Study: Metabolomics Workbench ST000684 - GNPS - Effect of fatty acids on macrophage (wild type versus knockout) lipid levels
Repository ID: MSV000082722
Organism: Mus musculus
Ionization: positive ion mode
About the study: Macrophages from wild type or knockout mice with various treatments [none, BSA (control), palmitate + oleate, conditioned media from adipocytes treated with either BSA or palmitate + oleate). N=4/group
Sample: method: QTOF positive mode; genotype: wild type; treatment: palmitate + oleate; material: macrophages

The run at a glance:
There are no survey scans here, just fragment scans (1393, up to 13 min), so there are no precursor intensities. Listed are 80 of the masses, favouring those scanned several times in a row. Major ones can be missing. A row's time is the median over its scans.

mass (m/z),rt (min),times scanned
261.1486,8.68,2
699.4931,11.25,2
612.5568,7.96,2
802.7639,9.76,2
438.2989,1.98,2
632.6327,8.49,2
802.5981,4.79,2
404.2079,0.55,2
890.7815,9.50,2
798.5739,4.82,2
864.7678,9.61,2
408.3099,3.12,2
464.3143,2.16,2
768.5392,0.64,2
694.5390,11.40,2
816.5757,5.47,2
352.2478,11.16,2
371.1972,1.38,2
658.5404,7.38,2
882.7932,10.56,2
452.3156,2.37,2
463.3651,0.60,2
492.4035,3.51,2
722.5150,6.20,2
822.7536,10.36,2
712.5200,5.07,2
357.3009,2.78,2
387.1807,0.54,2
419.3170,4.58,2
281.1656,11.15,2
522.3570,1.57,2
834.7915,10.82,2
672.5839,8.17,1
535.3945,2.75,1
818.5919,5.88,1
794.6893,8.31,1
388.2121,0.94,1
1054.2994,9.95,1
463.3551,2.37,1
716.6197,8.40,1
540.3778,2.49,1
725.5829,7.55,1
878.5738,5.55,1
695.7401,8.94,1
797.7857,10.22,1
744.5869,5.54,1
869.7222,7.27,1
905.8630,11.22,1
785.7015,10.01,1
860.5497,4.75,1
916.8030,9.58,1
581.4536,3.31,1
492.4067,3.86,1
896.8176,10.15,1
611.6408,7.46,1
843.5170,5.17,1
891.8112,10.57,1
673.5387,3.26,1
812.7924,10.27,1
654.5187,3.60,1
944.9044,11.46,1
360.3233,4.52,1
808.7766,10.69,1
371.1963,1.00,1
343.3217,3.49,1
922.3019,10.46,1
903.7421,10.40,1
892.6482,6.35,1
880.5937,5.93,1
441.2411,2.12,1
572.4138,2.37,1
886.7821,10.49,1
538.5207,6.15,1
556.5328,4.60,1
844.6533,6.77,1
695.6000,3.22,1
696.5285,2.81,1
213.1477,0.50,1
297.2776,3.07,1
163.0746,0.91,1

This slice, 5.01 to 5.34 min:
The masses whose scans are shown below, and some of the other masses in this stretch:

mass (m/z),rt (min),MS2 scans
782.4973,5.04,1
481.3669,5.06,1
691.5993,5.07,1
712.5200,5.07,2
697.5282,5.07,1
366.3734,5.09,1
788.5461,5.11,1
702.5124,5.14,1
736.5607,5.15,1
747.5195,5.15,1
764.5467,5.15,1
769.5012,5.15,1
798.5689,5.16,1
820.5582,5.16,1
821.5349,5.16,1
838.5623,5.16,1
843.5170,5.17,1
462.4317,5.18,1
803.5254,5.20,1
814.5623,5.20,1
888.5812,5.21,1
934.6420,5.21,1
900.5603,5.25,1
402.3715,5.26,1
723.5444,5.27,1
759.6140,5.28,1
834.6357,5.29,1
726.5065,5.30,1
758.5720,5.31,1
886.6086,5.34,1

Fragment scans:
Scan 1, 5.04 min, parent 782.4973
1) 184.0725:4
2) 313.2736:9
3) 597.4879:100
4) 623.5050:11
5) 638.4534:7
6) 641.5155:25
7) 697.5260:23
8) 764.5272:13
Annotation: [M+H]+ of PS 36:5, C42H72NO10P (rule-based lipid annotation). Only the total of carbons and double bonds is known.
Assigned peaks:
- 641.5155 C41H69O5+
- 638.4534 C36H65NO6P+
- 623.5050 C41H67O4+
- 313.2736 C19H37O3+

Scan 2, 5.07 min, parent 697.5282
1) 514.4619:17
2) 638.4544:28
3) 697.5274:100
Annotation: [M+Na]+ of SM 32:1;O2, C37H75N2O6P.
Assigned peaks:
- 697.5274 precursor
- 638.4544 C34H66NNaO6P+ (loss of C3H9N)

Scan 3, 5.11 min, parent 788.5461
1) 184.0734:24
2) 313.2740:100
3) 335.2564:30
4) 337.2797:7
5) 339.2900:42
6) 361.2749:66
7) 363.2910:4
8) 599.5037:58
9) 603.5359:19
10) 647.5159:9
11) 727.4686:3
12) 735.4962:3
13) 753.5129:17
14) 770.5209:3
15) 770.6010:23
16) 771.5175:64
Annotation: Composition C42H79NO10P+; not identified further. Class: Glycerophospholipids.
Assigned peaks:
- 771.5175 C42H76O10P+ (loss of NH3)
- 647.5159 C40H72O4P+
- 603.5359 C39H71O4+
- 599.5037 C39H67O4+
- 361.2749 C23H37O3+
- 339.2900 C21H39O3+
- 335.2564 C21H35O3+
- 313.2740 C19H37O3+
- 184.0734 C5H15NO4P+

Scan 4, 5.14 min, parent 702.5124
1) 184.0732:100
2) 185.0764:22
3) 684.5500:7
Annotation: Probably PC 30:2, C38H72NO8P, as [M+H]+. This scan alone may not settle the call.
Assigned peaks:
- 184.0732 C5H15NO4P+

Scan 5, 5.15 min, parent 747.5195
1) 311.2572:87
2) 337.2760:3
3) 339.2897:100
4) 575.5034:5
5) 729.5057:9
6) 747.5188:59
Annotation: C40H76O10P+; most likely C40H75O10P as [M+H]+. No structure assigned. Class: Glycerophospholipids.
Assigned peaks:
- 747.5188 precursor
- 729.5057 C40H74O9P+ (loss of H2O)
- 575.5034 C37H67O4+
- 339.2897 C21H39O3+
- 311.2572 C19H35O3+

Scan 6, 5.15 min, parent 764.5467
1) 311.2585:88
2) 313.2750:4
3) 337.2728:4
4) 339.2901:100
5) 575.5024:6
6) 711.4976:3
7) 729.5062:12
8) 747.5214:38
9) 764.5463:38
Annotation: Comes out with scan 5, and together they fit one molecule, C40H75O10P, as [M+H]+ there and [M+NH4]+ here. So this ion is probably C40H79NO10P+.
Assigned peaks:
- 764.5463 precursor
- 747.5214 C40H76O10P+ (loss of NH3)
- 729.5062 C40H74O9P+ (loss of H2O + NH3)
- 575.5024 C37H67O4+
- 339.2901 C21H39O3+
- 311.2585 C19H35O3+

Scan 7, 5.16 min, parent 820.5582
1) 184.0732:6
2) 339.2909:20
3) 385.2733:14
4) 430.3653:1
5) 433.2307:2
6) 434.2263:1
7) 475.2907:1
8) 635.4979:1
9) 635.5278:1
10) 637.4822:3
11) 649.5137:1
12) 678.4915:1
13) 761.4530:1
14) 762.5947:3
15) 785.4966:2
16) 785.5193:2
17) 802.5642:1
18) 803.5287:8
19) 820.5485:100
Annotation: Mass differences fit NH3 to 803.5287, H2O + NH3 to 785.5193.

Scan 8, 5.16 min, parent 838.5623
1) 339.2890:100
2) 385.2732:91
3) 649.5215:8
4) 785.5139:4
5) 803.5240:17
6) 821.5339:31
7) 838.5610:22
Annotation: Ion formula probably C46H81NO10P+.
Assigned peaks:
- 838.5610 precursor
- 821.5339 C46H78O10P+ (loss of NH3)
- 803.5240 C46H76O9P+ (loss of H2O + NH3)
- 339.2890 C21H39O3+

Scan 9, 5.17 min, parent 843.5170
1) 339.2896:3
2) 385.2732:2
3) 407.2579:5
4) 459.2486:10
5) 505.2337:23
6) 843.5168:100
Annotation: C46H77NaO10P+; most likely C46H77O10P as [M+Na]+. No structure assigned. Class: Glycerophospholipids.
Assigned peaks:
- 843.5168 precursor
- 339.2896 C21H39O3+

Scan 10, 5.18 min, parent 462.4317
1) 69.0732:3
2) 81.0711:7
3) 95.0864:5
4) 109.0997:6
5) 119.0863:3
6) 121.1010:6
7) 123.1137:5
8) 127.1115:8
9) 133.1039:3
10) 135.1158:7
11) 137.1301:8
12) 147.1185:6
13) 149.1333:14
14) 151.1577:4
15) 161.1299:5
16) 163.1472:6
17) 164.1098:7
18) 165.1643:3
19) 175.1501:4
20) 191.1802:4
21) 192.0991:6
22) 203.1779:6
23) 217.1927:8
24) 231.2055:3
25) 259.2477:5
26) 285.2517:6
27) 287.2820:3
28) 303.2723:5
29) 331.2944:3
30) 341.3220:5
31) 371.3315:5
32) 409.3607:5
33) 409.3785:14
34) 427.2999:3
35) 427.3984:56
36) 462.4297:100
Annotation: Composition C30H56NO2+; not identified further. This scan alone may not settle the call.

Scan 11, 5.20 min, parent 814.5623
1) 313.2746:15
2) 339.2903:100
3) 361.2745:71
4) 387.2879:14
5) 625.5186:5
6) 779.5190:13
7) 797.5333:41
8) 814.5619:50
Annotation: C44H81NO10P+; most likely C44H77O10P as [M+NH4]+. No structure assigned. Class: Glycerophospholipids.
Assigned peaks:
- 814.5619 precursor
- 797.5333 C44H78O10P+ (loss of NH3)
- 779.5190 C44H76O9P+ (loss of H2O + NH3)
- 387.2879 C25H39O3+
- 361.2745 C23H37O3+
- 339.2903 C21H39O3+
- 313.2746 C19H37O3+

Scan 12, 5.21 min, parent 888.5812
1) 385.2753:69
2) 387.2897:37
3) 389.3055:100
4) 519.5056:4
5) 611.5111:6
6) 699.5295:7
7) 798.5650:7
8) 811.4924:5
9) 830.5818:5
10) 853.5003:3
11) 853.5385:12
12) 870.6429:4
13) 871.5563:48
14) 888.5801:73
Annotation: Composition C50H83NO10P+; not identified further. Class: Glycerophospholipids.
Assigned peaks:
- 888.5801 precursor
- 853.5385 C50H78O9P+ (loss of H2O + NH3)
- 811.4924 C47H72O9P+
- 389.3055 C25H41O3+
- 387.2897 C25H39O3+
- 385.2753 C25H37O3+

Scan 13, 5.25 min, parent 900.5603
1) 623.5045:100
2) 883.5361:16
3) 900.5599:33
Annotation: C47H83NO13P+; most likely C47H79O13P as [M+NH4]+. No structure assigned. Class: Glycerophospholipids.
Assigned peaks:
- 900.5599 precursor
- 883.5361 C47H80O13P+ (loss of NH3)

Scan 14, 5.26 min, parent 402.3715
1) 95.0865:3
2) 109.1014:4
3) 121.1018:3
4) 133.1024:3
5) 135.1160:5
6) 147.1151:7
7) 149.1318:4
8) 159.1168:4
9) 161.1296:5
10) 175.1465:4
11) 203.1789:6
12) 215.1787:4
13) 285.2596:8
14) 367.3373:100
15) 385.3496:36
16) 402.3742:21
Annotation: Composition C27H48NO+; not identified further. Class: Steroids and steroid derivatives.
Assigned peaks:
- 402.3742 precursor
- 367.3373 C27H43+ (loss of H2O + NH3)
- 215.1787 C16H23+
- 203.1789 C15H23+
- 135.1160 C10H15+

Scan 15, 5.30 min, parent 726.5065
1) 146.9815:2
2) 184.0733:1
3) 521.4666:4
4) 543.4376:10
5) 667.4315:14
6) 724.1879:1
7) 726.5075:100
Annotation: [M+Na]+ of PC 30:1, C38H74NO8P.
Assigned peaks:
- 726.5075 precursor
- 667.4315 C35H65NaO8P+ (loss of C3H9N)
- 146.9815 C2H5NaO4P+

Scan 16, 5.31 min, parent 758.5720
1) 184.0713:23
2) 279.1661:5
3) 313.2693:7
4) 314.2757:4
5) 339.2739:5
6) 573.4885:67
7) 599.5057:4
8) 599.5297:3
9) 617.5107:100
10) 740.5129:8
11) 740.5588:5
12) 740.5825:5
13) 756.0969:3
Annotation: Ion formula probably C42H81NO8P+. Class: Glycerophospholipids.
Assigned peaks:
- 740.5588 C42H79NO7P+ (loss of H2O)
- 617.5107 C39H69O5+
- 599.5057 C39H67O4+
- 573.4885 C37H65O4+

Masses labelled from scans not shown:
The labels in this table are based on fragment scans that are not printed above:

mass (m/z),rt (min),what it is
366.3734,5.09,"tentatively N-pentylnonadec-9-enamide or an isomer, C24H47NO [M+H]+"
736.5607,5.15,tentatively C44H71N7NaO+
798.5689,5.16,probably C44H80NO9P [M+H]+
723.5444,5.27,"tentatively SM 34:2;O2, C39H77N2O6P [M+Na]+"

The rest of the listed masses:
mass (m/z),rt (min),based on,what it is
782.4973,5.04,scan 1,"PS 36:5, C42H72NO10P [M+H]+"
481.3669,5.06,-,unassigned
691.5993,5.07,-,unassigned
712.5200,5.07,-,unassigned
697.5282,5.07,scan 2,"SM 32:1;O2, C37H75N2O6P [M+Na]+"
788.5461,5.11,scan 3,C42H79NO10P+
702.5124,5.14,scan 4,"likely PC 30:2, C38H72NO8P [M+H]+"
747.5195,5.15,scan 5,probably C40H75O10P [M+H]+
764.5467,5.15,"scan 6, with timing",probably [M+NH4]+ of the molecule that gives 747.5195 (C40H75O10P)
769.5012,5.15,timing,probably [M+Na]+ of the molecule that gives 747.5195 (C40H75O10P)
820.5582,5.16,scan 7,unassigned
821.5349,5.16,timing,probably [M+H]+ of the molecule that gives 843.5170 (C46H77O10P)
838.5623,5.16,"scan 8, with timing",probably [M+NH4]+ of the molecule that gives 843.5170 (C46H77O10P)
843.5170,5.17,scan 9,probably C46H77O10P [M+Na]+
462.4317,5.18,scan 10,probably C30H56NO2+
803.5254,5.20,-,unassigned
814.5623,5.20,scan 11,probably C44H77O10P [M+NH4]+
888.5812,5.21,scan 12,C50H83NO10P+
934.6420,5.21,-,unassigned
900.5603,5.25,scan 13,probably C47H79O13P [M+NH4]+
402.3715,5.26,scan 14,C27H48NO+
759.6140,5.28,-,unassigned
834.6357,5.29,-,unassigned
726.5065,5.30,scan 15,"PC 30:1, C38H74NO8P [M+Na]+"
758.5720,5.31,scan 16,tentatively C42H81NO8P+
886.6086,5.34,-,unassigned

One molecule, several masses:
- At 5.15 min, 3 masses probably come from one molecule, C40H75O10P: 747.5195 [M+H]+, 769.5012 [M+Na]+ and 764.5467 [M+NH4]+.
- At 5.17 min, 3 masses probably come from one molecule, C46H77O10P: 843.5170 [M+Na]+, 821.5349 [M+H]+ and 838.5623 [M+NH4]+.